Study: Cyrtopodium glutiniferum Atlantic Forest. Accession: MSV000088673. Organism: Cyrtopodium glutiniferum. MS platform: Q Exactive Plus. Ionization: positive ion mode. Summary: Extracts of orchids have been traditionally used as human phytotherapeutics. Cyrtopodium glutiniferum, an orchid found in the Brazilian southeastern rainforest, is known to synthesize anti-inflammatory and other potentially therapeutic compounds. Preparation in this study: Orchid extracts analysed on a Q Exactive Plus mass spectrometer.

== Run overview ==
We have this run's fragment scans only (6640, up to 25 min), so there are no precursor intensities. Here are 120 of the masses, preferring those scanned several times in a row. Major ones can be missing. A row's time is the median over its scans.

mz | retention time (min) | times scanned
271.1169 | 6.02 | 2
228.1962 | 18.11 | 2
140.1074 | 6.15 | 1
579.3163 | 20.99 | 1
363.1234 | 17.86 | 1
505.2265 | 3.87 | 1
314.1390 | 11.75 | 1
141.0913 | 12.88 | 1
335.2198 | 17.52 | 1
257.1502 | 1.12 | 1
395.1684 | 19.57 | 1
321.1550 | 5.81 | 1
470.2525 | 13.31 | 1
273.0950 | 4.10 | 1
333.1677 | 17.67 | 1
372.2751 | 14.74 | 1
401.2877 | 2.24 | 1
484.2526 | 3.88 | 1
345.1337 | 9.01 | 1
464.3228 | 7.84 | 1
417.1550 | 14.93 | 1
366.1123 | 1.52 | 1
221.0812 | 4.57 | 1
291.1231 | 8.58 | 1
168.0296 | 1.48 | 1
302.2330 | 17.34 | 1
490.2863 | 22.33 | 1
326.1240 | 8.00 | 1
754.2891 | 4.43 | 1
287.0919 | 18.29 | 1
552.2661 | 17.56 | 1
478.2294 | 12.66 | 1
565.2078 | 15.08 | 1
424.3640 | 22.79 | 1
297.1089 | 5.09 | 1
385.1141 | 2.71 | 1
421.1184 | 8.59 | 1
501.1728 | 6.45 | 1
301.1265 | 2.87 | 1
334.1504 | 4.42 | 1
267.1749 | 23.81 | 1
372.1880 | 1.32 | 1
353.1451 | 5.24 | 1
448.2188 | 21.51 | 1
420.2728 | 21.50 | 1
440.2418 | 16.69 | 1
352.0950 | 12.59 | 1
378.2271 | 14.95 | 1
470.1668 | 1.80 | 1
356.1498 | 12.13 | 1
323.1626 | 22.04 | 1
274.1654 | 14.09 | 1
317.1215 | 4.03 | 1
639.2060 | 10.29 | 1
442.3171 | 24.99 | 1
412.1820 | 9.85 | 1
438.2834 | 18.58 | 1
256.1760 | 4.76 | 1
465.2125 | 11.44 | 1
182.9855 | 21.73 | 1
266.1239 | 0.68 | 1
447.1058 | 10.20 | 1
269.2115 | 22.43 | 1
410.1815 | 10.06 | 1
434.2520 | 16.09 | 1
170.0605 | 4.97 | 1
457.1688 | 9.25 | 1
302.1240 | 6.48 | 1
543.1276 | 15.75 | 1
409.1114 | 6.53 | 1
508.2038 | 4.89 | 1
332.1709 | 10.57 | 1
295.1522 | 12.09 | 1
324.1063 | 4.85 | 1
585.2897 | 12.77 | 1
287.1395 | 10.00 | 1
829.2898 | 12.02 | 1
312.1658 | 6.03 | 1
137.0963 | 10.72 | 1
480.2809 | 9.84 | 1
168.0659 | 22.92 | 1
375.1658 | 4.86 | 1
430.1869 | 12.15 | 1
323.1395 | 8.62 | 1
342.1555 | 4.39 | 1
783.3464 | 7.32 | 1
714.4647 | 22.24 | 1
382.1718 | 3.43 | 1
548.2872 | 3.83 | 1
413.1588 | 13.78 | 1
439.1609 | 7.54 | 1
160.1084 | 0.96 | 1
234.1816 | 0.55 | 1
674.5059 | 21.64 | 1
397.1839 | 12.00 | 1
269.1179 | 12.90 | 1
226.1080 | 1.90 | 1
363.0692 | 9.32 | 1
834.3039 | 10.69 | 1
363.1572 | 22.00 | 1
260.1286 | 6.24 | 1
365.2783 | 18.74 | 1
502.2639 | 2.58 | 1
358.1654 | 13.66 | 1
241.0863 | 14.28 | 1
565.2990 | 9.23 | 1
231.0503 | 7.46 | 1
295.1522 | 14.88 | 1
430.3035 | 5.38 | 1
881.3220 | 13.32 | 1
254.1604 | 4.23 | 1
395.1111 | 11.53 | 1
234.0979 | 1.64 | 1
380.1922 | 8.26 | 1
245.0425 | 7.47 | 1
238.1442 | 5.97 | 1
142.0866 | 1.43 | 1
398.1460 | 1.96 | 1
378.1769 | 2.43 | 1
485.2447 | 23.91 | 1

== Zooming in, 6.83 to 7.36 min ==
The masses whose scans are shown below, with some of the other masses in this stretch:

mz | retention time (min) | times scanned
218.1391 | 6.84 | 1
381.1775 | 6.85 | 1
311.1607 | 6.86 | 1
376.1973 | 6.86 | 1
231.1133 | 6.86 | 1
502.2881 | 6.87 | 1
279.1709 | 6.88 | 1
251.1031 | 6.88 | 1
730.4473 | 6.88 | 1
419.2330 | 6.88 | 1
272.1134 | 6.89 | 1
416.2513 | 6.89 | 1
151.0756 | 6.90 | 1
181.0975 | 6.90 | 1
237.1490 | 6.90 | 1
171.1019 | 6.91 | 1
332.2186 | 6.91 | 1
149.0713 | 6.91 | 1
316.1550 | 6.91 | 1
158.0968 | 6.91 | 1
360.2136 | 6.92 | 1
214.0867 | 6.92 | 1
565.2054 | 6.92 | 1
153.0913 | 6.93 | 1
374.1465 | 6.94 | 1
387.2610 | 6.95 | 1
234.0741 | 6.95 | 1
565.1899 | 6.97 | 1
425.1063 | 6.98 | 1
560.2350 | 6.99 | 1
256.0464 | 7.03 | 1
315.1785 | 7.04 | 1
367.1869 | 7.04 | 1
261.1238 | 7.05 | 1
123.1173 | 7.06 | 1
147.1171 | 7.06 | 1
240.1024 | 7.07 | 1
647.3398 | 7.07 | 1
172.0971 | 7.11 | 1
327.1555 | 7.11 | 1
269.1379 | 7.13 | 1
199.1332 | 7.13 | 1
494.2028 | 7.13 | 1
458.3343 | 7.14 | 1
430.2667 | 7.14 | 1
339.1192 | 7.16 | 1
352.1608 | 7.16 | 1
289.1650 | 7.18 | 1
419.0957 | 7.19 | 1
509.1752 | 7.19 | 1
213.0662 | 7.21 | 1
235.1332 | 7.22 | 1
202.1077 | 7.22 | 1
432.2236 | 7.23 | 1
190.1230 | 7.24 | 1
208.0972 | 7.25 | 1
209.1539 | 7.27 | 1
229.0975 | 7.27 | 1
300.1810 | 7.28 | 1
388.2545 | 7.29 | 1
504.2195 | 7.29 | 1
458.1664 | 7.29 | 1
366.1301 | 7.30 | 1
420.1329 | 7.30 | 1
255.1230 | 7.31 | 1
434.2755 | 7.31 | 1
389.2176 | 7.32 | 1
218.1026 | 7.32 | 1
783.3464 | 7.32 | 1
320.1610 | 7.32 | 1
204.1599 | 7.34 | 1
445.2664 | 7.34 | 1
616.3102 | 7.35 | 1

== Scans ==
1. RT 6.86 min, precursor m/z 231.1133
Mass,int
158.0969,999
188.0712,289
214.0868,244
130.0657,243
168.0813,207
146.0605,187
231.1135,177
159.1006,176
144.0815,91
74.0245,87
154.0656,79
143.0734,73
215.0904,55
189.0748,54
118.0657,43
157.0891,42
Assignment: [M+H]+, C13H14N2O2, C1c2c([nH]c3ccccc23)C(C)NC1C(=O)O, Tetrahydroharman-3-carboxylic acid [level 2].
Fragment ions:
- 231.1135 = precursor
- 214.0868 = C13H12NO2+ (loss of NH3)
- 188.0712 = C11H10NO2+ (loss of C2H5N)
- 168.0813 = C12H10N+ (loss of CH5NO2)
- 158.0969 = C11H12N+ (loss of C2H3NO2)
- 154.0656 = C11H8N+ (loss of C2H7NO2)
- 146.0605 = C9H8NO+ (loss of C4H7NO)
- 144.0815 = C10H10N+ (loss of C3H5NO2)
- 130.0657 = C9H8N+ indolylmethyl (quinolinium)
- 118.0657 = C8H8N+
- 74.0245 = C2H4NO2+

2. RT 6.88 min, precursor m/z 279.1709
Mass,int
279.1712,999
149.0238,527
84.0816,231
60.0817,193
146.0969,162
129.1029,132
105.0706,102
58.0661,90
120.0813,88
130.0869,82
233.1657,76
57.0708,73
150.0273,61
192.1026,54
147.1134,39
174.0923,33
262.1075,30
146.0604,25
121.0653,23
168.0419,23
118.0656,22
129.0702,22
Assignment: C15H23N2O3+; most likely C15H23N2O3 as [M]+. No structure assigned. Estimated probability 0.80. Likely class: Carboxylic acids and derivatives.
Fragment ions:
- 279.1712 = precursor
- 233.1657 = C14H21N2O+ (loss of CH2O2)
- 192.1026 = C11H14NO2+ (loss of C4H9NO)
- 174.0923 = C11H12NO+
- 149.0238 = C8H5O3+
- 147.1134 = C6H15N2O2+
- 146.0969 = C10H12N+
- 146.0604 = C9H8NO+
- 130.0869 = C6H12NO2+
- 129.1029 = C6H13N2O+
- 129.0702 = C10H9+
- 121.0653 = C8H9O+
- 120.0813 = C8H10N+
- 118.0656 = C8H8N+
- 105.0706 = C8H9+
- 84.0816 = C5H10N+
- 60.0817 = C3H10N+
- 58.0661 = C3H8N+
- 57.0708 = C4H9+
Candidates for C15H23N2O3 [M]+, with the chance of each:
- CC(C(=O)NC(Cc1ccccc1)C(=O)O)[N+](C)(C)C (in silico) (0.16)
- not listed (0.84)

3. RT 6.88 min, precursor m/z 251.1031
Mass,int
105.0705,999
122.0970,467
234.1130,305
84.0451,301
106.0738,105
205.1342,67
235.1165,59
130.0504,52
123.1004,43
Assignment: Best ion formula, uncertain: C12H15N2O4+. Estimated probability 0.81.
Fragment ions:
- 130.0504 = C5H8NO3+
- 122.0970 = C8H12N+
- 105.0705 = C8H9+
- 84.0451 = C4H6NO+

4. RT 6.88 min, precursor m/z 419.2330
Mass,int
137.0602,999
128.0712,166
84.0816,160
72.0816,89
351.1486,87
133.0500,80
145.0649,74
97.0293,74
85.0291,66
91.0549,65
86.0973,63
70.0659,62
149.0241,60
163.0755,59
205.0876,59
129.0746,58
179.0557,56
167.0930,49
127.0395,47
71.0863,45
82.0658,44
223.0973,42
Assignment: Best ion formula, uncertain: C18H35N4O5S+. The call may need more than this one scan. Estimated probability 0.54.
Fragment ions:
- 223.0973 = C12H15O4+
- 205.0876 = C12H13O3+
- 163.0755 = C10H11O2+
- 149.0241 = C8H5O3+
- 145.0649 = C10H9O+
- 137.0602 = C8H9O2+
- 133.0500 = C5H9O4+
- 128.0712 = C6H10NO2+
- 127.0395 = C6H7O3+
- 97.0293 = C5H5O2+
- 91.0549 = C7H7+
- 86.0973 = C5H12N+
- 85.0291 = C4H5O2+
- 84.0816 = C5H10N+
- 82.0658 = C5H8N+
- 72.0816 = C4H10N+
- 71.0863 = C5H11+
- 70.0659 = C4H8N+

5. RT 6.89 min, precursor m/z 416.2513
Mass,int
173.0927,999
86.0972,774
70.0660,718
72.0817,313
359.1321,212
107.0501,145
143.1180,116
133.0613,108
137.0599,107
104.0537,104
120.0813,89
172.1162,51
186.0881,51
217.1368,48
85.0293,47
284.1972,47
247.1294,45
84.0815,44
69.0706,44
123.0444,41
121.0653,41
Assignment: Small ions: 173.0927 C7H13N2O3+, 120.0813 C8H10N+, 107.0501 C7H7O+, 86.0972 C5H12N+.

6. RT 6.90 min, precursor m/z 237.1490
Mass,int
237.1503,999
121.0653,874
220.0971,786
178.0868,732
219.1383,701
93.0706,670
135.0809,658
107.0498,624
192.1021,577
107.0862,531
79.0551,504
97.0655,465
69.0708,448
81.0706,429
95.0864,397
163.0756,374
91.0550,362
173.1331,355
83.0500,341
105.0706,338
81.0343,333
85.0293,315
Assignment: Mass differences fit H2O to 219.1383, CH2O2 + H2O to 173.1331. Small ions: 173.1331 C13H17+, 135.0809 C9H11O+, 121.0653 C8H9O+, 107.0862 C8H11+, 107.0498 C7H7O+, 105.0706 C8H9+, 97.0655 C6H9O+, 95.0864 C7H11+, 93.0706 C7H9+, 91.0550 C7H7+, 85.0293 C4H5O2+, 83.0500 C5H7O+, 81.0706 C6H9+, 81.0343 C5H5O+, 79.0551 C6H7+.

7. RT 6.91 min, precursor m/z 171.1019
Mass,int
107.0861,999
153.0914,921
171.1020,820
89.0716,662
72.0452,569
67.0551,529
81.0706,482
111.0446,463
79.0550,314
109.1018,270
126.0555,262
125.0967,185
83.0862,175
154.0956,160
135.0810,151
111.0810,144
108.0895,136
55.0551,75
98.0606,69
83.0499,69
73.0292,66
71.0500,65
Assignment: C9H15O3+; most likely C9H14O3 as [M+H]+. No structure assigned. Estimated probability 0.86.
Fragment ions:
- 171.1020 = precursor
- 153.0914 = C9H13O2+ (loss of H2O)
- 135.0810 = C9H11O+ (loss of 2 H2O)
- 125.0967 = C8H13O+ (loss of CH2O2)
- 111.0810 = C7H11O+ (loss of C2H4O2)
- 111.0446 = C6H7O2+ (loss of C3H8O)
- 109.1018 = C8H13+ (loss of CH2O3)
- 107.0861 = C8H11+ (loss of CH2O2 + H2O)
- 83.0862 = C6H11+ (loss of C3H4O3)
- 83.0499 = C5H7O+ (loss of C4H8O2)
- 81.0706 = C6H9+ (loss of C3H6O3)
- 79.0550 = C6H7+ (loss of C3H8O3)
- 73.0292 = C3H5O2+ (loss of C6H10O)
- 71.0500 = C4H7O+
- 67.0551 = C5H7+
- 55.0551 = C4H7+

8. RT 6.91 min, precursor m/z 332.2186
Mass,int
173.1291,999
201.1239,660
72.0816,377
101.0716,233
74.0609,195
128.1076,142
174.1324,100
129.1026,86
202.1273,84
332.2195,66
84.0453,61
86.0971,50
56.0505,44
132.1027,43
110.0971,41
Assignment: C15H30N3O5+; most likely C15H29N3O5 as [M+H]+. No structure assigned. Estimated probability 0.95.
Fragment ions:
- 332.2195 = precursor
- 201.1239 = C9H17N2O3+
- 173.1291 = C8H17N2O2+
- 132.1027 = C6H14NO2+
- 129.1026 = C6H13N2O+
- 128.1076 = C7H14NO+
- 110.0971 = C7H12N+
- 101.0716 = C4H9N2O+
- 86.0971 = C5H12N+
- 84.0453 = C4H6NO+
- 74.0609 = C3H8NO+
- 72.0816 = C4H10N+
- 56.0505 = C3H6N+
Candidates for C15H29N3O5 [M+H]+, with the chance of each:
- Thr-Val-Leu, CC(C)CC(NC(=O)C(NC(=O)C(N)C(C)O)C(C)C)C(=O)O (0.20)
- Thr-Val-Ile, CCC(C)C(NC(=O)C(NC(=O)C(N)C(C)O)C(C)C)C(=O)O (0.14)
- not listed (0.66)

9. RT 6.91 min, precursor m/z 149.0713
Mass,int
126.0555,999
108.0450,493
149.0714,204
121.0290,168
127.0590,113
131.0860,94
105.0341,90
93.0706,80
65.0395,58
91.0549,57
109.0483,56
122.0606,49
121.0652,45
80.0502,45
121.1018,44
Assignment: Best ion formula, uncertain: C8H9N2O+.

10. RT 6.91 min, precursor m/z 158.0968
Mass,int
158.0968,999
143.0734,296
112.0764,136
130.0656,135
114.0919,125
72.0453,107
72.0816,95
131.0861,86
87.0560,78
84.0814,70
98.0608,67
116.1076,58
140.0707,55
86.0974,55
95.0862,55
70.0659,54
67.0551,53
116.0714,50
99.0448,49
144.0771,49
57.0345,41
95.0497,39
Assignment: Composition C11H12N+; not identified further. Possibly formed in the source.

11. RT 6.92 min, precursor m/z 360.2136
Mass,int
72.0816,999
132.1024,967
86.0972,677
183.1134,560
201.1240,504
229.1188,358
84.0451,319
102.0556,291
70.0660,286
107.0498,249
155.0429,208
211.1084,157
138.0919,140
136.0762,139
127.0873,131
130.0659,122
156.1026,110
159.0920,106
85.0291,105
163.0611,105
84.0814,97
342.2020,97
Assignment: Tentatively Glu-Val-Leu, CC(C)CC(NC(=O)C(NC(=O)C(N)CCC(=O)O)C(C)C)C(=O)O or a related isomer (C16H29N3O6, [M+H]+). Estimated probability 0.52.
Fragment ions:
- 229.1188 = C10H17N2O4+
- 211.1084 = C10H15N2O3+
- 201.1240 = C9H17N2O3+
- 183.1134 = C9H15N2O2+
- 163.0611 = C6H11O5+
- 159.0920 = C10H11N2+
- 156.1026 = C8H14NO2+
- 138.0919 = C8H12NO+
- 136.0762 = C8H10NO+
- 132.1024 = C6H14NO2+
- 130.0659 = C9H8N+
- 127.0873 = C6H11N2O+
- 107.0498 = C7H7O+
- 102.0556 = C4H8NO2+
- 86.0972 = C5H12N+
- 85.0291 = C4H5O2+
- 84.0814 = C5H10N+
- 84.0451 = C4H6NO+
- 72.0816 = C4H10N+
- 70.0660 = C4H8N+
Candidates for C16H29N3O6 [M+H]+, with the chance of each:
- Glu-Val-Leu, CC(C)CC(NC(=O)C(NC(=O)C(N)CCC(=O)O)C(C)C)C(=O)O (0.30)
- Glu-Val-Ile, CCC(C)C(NC(=O)C(NC(=O)C(N)CCC(=O)O)C(C)C)C(=O)O (0.05)
- not listed (0.65)

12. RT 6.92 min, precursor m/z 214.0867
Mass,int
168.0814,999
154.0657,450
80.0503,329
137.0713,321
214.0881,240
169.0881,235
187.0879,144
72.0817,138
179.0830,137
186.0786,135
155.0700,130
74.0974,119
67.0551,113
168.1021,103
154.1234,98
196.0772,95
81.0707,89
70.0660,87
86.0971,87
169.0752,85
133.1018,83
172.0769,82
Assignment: Comes out with scan 1, and together they fit one molecule, C13H14N2O2, as [M+H]+ there and [M+H-NH3]+ here. So this ion is probably C13H12NO2+.
Fragment ions:
- 214.0881 = precursor
- 196.0772 = C13H10NO+ (loss of H2O)
- 172.0769 = C11H10NO+ (loss of C2H2O)
- 168.0814 = C12H10N+ (loss of CH2O2)
- 154.0657 = C11H8N+ (loss of C2H4O2)
- 80.0503 = C5H6N+
- 67.0551 = C5H7+

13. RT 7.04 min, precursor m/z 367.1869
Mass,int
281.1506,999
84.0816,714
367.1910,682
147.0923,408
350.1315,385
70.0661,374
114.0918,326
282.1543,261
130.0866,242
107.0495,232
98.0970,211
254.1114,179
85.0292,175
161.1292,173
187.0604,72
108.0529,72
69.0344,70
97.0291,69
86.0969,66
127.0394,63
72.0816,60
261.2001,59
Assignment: Small ions: 161.1292 C7H17N2O2+, 147.0923 C9H11N2+, 130.0866 C6H12NO2+, 127.0394 C6H7O3+, 114.0918 C6H12NO+, 107.0495 C7H7O+, 98.0970 C6H12N+, 97.0291 C5H5O2+, 86.0969 C5H12N+, 85.0292 C4H5O2+, 84.0816 C5H10N+, 72.0816 C4H10N+. Candidate ion formulas, none certain: C18H27N2O6+, score 0.40.

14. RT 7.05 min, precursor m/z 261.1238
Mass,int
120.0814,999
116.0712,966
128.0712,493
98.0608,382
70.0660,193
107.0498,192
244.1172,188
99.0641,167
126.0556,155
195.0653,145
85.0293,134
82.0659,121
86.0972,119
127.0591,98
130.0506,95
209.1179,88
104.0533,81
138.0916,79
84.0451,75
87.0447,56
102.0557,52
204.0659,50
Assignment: C14H17N2O3+; most likely C14H16N2O3 as [M+H]+. No structure assigned. Estimated probability 0.88.
Fragment ions:
- 204.0659 = C11H10NO3+ (loss of C3H7N)
- 138.0916 = C8H12NO+
- 130.0506 = C5H8NO3+
- 128.0712 = C6H10NO2+
- 126.0556 = C6H8NO2+
- 120.0814 = C8H10N+
- 116.0712 = C5H10NO2+
- 107.0498 = C7H7O+
- 102.0557 = C4H8NO2+
- 98.0608 = C5H8NO+
- 87.0447 = C4H7O2+
- 86.0972 = C5H12N+
- 85.0293 = C4H5O2+
- 84.0451 = C4H6NO+
- 82.0659 = C5H8N+
- 70.0660 = C4H8N+

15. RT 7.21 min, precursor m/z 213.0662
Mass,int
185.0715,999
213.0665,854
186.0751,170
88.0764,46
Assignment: C12H9N2O2+; most likely C12H8N2O2 as [M+H]+. No structure assigned. Estimated probability 0.96.
Fragment ions:
- 213.0665 = precursor
- 185.0715 = C11H9N2O+ (loss of CO)
Candidates for C12H8N2O2 [M+H]+, with the chance of each:
- 9H-pyrido[3,4-b]indole-3-carboxylic acid, O=C(O)c1cc2c(cn1)[nH]c1ccccc12 (0.24)
- 1,6-Phenazinediol, O=c1cccc2[nH]c3c(O)cccc3nc1-2 (0.05)
- not listed (0.71)

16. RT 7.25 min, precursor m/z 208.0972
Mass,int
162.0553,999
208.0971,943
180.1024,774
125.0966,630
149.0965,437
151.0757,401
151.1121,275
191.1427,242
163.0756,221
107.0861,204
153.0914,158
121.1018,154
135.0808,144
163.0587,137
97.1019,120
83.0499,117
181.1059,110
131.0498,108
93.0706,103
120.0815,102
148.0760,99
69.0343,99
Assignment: Composition C11H14NO3+; not identified further. Estimated probability 0.99.
Fragment ions:
- 208.0971 = precursor
- 180.1024 = C10H14NO2+ (loss of CO)
- 163.0756 = C10H11O2+ (loss of CH3NO)
- 162.0553 = C9H8NO2+ (loss of C2H6O)
- 153.0914 = C9H13O2+ (loss of C2HNO)
- 151.0757 = C9H11O2+ (loss of C2H3NO)
- 149.0965 = C10H13O+ (loss of CHNO2)
- 148.0760 = C9H10NO+ (loss of C2H4O2)
- 135.0808 = C9H11O+ (loss of C2H3NO2)
- 131.0498 = C9H7O+ (loss of C2H7NO2)
- 125.0966 = C8H13O+ (loss of C3HNO2)
- 121.1018 = C9H13+ (loss of C2HNO3)
- 120.0815 = C8H10N+ (loss of C3H4O3)
- 107.0861 = C8H11+
- 93.0706 = C7H9+
- 83.0499 = C5H7O+
- 69.0343 = C4H5O+
Candidates for C11H13NO3 [M+H]+, with the chance of each:
- COc1cc2c(cc1O)CCN(C=O)C2 (0.07)
- COc1cc2c(cc1O)CN(C=O)CC2 (0.06)
- COc1ccc2c(c1O)CCN(C=O)C2 (0.04)
- not listed (0.83)

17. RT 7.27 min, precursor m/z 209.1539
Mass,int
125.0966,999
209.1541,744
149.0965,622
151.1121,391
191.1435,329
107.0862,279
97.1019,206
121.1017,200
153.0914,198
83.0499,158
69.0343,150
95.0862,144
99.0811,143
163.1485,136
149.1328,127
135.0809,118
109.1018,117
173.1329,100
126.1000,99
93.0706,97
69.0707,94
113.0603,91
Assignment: Composition C13H21O2+; not identified further. Estimated probability 1.00.
Fragment ions:
- 209.1541 = precursor
- 191.1435 = C13H19O+ (loss of H2O)
- 173.1329 = C13H17+ (loss of 2 H2O)
- 163.1485 = C12H19+ (loss of CH2O2)
- 153.0914 = C9H13O2+ (loss of C4H8)
- 151.1121 = C10H15O+ (loss of C3H6O)
- 149.1328 = C11H17+ (loss of C2H4O2)
- 149.0965 = C10H13O+ (loss of C3H8O)
- 135.0809 = C9H11O+ (loss of C4H10O)
- 125.0966 = C8H13O+ (loss of C5H8O)
- 121.1017 = C9H13+ (loss of C4H8O2)
- 113.0603 = C6H9O2+ (loss of C7H12)
- 109.1018 = C8H13+
- 107.0862 = C8H11+
- 99.0811 = C6H11O+
- 97.1019 = C7H13+
- 95.0862 = C7H11+
- 93.0706 = C7H9+
- 83.0499 = C5H7O+
- 69.0707 = C5H9+
- 69.0343 = C4H5O+

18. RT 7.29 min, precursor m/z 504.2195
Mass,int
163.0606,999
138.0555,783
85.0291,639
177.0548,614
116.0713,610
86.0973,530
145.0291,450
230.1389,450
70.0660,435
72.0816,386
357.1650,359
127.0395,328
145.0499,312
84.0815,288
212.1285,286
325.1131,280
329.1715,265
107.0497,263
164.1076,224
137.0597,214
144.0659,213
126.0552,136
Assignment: C21H34N3O11+; most likely C21H33N3O11 as [M+H]+. No structure assigned. Estimated probability 0.85. Likely class: Carboxylic acids and derivatives. A better scan would help confirm this.
Fragment ions:
- 329.1715 = C15H25N2O6+
- 230.1389 = C11H20NO4+
- 212.1285 = C11H18NO3+
- 177.0548 = C10H9O3+
- 164.1076 = C10H14NO+
- 163.0606 = C6H11O5+
- 145.0499 = C6H9O4+
- 145.0291 = C9H5O2+
- 144.0659 = C6H10NO3+
- 138.0555 = C7H8NO2+
- 137.0597 = C8H9O2+
- 127.0395 = C6H7O3+
- 126.0552 = C6H8NO2+
- 116.0713 = C5H10NO2+
- 107.0497 = C7H7O+
- 86.0973 = C5H12N+
- 85.0291 = C4H5O2+
- 84.0815 = C5H10N+
- 72.0816 = C4H10N+
- 70.0660 = C4H8N+
Candidates for C21H33N3O11 [M+H]+, with the chance of each:
- CC(=O)NC1C2OCC(O2)C(O)C1OC(C)C(=O)NC(C(=O)NC(CCC(=O)O)C(=O)O)C(C)C (in silico) (0.11)
- not listed (0.89)

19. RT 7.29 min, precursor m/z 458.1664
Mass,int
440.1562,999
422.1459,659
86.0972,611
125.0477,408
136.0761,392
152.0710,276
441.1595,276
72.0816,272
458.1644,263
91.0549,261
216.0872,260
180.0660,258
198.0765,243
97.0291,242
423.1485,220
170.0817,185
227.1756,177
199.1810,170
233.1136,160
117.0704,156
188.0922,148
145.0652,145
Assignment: C20H28NO11+; most likely C20H27NO11 as [M+H]+. No structure assigned. Estimated probability 0.85.
Fragment ions:
- 458.1644 = precursor
- 440.1562 = C20H26NO10+ (loss of H2O)
- 422.1459 = C20H24NO9+ (loss of 2 H2O)
- 216.0872 = C9H14NO5+
- 198.0765 = C9H12NO4+
- 188.0922 = C8H14NO4+
- 180.0660 = C9H10NO3+
- 170.0817 = C8H12NO3+
- 152.0710 = C8H10NO2+
- 145.0652 = C10H9O+
- 136.0761 = C8H10NO+
- 125.0477 = C6H7NO2+•
- 117.0704 = C9H9+
- 97.0291 = C5H5O2+
- 91.0549 = C7H7+
- 86.0972 = C5H12N+
- 72.0816 = C4H10N+

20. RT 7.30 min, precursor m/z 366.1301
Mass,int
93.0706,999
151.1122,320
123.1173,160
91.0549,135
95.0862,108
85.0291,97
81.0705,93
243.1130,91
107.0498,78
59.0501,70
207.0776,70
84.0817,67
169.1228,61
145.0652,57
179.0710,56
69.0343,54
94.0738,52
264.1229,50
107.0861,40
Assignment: Candidate ion formulas, none certain: C16H20N3O7+, score 0.67. Top candidate: [M+H]+ of C16H19N3O7. Under C16H20N3O7+: fragment formulas: 207.0776 C10H11N2O3+, 179.0710 C10H11O3+, 169.1228 C10H17O2+, 151.1122 C10H15O+, 145.0652 C10H9O+, 123.1173 C9H15+, 107.0861 C8H11+, 107.0498 C7H7O+, 95.0862 C7H11+, 93.0706 C7H9+, 91.0549 C7H7+, 85.0291 C4H5O2+, 84.0817 C5H10N+, 81.0705 C6H9+, 69.0343 C4H5O+, 59.0501 C3H7O+.

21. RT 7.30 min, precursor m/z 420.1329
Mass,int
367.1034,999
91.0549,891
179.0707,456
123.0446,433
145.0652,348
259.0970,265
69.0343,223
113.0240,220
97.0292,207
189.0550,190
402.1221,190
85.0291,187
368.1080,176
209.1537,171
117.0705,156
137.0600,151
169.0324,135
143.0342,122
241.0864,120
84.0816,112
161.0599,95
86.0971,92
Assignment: Small ions: 145.0652 C10H9O+, 123.0446 C7H7O2+, 117.0705 C9H9+, 113.0240 C5H5O3+, 97.0292 C5H5O2+, 91.0549 C7H7+, 86.0971 C5H12N+, 85.0291 C4H5O2+, 84.0816 C5H10N+, 69.0343 C4H5O+.

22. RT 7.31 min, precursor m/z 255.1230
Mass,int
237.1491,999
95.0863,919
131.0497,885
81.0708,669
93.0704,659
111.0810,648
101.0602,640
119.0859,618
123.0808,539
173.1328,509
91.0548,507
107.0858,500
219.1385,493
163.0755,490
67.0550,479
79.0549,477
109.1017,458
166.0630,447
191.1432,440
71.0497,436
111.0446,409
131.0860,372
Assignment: Mass differences fit C5H8O4 to 123.0808, C6H10O5 to 93.0704. Small ions: 131.0860 C10H11+, 123.0808 C8H11O+, 119.0859 C9H11+, 111.0810 C7H11O+, 111.0446 C6H7O2+, 109.1017 C8H13+, 107.0858 C8H11+, 101.0602 C5H9O2+, 95.0863 C7H11+, 93.0704 C7H9+, 91.0548 C7H7+, 79.0549 C6H7+, 71.0497 C4H7O+, 67.0550 C5H7+.

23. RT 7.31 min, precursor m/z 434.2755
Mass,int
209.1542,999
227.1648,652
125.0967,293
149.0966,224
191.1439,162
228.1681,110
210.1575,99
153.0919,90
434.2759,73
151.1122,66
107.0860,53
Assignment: C21H40NO8+; most likely C21H36O8 as [M+NH4]+. No structure assigned. Estimated probability 0.80.
Fragment ions:
- 434.2759 = precursor
- 227.1648 = C13H23O3+
- 209.1542 = C13H21O2+
- 191.1439 = C13H19O+
- 153.0919 = C9H13O2+
- 151.1122 = C10H15O+
- 149.0966 = C10H13O+
- 125.0967 = C8H13O+
- 107.0860 = C8H11+

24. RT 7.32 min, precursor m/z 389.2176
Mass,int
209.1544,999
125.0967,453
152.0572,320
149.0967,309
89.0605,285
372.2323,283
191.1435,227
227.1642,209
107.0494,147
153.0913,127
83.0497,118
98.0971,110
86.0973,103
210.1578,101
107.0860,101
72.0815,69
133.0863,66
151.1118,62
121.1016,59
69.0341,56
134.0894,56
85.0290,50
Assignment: Mass differences fit C6H10O5 to 227.1642, C6H12O6 to 209.1544. Small ions: 149.0967 C10H13O+, 133.0863 C6H13O3+, 125.0967 C8H13O+, 121.1016 C9H13+, 107.0860 C8H11+, 107.0494 C7H7O+, 98.0971 C6H12N+, 89.0605 C4H9O2+, 86.0973 C5H12N+, 83.0497 C5H7O+, 72.0815 C4H10N+, 69.0341 C4H5O+.

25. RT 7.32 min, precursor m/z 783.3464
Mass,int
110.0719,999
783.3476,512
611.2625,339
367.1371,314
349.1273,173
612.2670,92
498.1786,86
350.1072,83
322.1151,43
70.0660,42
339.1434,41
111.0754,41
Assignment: Best ion formula, uncertain: C32H51N10O11S+. Estimated probability 0.79.
Fragment ions:
- 783.3476 = precursor
- 611.2625 = C25H39N8O8S+
- 110.0719 = C5H8N3+
- 70.0660 = C4H8N+

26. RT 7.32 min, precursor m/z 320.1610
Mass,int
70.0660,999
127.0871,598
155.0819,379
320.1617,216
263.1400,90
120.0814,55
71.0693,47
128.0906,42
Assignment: [M+H]+ of C16H21N3O4; probably Gly-Pro-Phe, NCC(=O)N1CCCC1C(=O)NC(Cc1ccccc1)C(=O)O or a near isomer. Estimated probability 0.78. Likely class: Polypeptides.
Fragment ions:
- 320.1617 = precursor
- 263.1400 = C14H19N2O3+ (loss of C2H3NO)
- 155.0819 = C7H11N2O2+
- 127.0871 = C6H11N2O+
- 120.0814 = C8H10N+
- 70.0660 = C4H8N+

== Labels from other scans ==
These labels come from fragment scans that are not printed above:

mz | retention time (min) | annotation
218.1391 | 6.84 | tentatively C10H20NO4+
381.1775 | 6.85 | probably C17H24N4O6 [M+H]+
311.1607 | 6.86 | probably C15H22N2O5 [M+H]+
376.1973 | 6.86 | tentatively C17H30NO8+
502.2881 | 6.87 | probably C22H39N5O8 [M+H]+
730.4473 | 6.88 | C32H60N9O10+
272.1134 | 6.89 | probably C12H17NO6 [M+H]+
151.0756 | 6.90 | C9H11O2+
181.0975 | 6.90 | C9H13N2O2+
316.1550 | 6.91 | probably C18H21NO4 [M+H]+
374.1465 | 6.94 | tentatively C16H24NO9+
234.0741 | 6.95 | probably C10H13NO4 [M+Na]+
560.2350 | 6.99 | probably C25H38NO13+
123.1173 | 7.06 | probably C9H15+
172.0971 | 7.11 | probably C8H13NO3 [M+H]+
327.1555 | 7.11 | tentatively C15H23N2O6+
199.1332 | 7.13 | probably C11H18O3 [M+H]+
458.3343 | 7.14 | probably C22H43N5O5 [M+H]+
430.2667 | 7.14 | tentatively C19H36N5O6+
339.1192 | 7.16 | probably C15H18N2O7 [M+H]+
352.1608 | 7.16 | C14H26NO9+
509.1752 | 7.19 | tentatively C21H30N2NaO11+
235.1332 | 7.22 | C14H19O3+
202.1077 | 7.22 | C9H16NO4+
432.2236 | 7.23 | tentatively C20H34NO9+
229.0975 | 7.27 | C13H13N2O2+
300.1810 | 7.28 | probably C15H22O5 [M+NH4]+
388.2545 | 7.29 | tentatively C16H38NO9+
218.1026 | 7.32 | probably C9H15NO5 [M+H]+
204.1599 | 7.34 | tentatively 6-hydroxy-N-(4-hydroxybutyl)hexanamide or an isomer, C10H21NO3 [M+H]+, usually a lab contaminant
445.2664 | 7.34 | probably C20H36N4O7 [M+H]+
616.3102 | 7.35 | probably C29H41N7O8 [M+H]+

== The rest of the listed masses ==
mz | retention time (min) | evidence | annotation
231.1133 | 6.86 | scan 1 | putatively Tetrahydroharman-3-carboxylic acid, C13H14N2O2 [M+H]+
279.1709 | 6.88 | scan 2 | probably C15H23N2O3 [M]+
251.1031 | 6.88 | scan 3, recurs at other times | tentatively C12H15N2O4+ (perhaps background, or a peak's tail)
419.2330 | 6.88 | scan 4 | tentatively C18H35N4O5S+
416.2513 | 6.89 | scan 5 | not assigned
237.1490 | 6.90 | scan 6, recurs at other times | not assigned (perhaps background, or a peak's tail)
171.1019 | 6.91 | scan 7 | probably C9H14O3 [M+H]+
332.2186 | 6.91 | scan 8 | probably C15H29N3O5 [M+H]+
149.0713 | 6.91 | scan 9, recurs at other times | tentatively C8H9N2O+ (perhaps background, or a peak's tail)
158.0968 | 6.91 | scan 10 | probably C11H12N+
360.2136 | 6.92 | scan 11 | tentatively Glu-Val-Leu or an isomer, C16H29N3O6 [M+H]+
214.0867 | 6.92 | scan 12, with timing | probably [M+H-NH3]+ of the molecule that gives 231.1133 (putatively Tetrahydroharman-3-carboxylic acid)
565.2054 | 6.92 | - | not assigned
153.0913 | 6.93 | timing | probably [M+H-H2O]+ of the molecule that gives 171.1019 (C9H14O3)
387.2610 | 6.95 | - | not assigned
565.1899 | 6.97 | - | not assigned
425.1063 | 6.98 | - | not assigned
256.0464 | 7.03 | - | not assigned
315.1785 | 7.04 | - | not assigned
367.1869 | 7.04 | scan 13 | not assigned
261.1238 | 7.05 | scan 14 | probably C14H16N2O3 [M+H]+
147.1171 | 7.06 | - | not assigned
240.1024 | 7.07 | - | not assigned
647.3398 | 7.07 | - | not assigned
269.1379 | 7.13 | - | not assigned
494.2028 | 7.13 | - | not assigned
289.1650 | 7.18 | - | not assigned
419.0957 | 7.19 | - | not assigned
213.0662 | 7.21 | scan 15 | probably C12H8N2O2 [M+H]+
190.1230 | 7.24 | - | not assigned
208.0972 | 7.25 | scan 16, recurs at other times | C11H14NO3+ (perhaps background, or a peak's tail)
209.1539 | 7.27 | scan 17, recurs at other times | C13H21O2+ (perhaps background, or a peak's tail)
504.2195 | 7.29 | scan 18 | probably C21H33N3O11 [M+H]+
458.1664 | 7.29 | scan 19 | probably C20H27NO11 [M+H]+
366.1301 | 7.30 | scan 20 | not assigned
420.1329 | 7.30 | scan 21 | not assigned
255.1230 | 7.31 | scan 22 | not assigned
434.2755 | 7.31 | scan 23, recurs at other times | probably C21H36O8 [M+NH4]+ (perhaps background, or a peak's tail)
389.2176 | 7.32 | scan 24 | not assigned
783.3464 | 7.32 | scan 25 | tentatively C32H51N10O11S+
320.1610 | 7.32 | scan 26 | likely Gly-Pro-Phe or an isomer, C16H21N3O4 [M+H]+

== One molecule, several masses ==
- At 6.86 min, 2 masses probably come from one molecule, putatively Tetrahydroharman-3-carboxylic acid (C13H14N2O2): 231.1133 [M+H]+ and 214.0867 [M+H-NH3]+.
- At 6.91 min, 2 masses probably come from one molecule, C9H14O3: 171.1019 [M+H]+ and 153.0913 [M+H-H2O]+.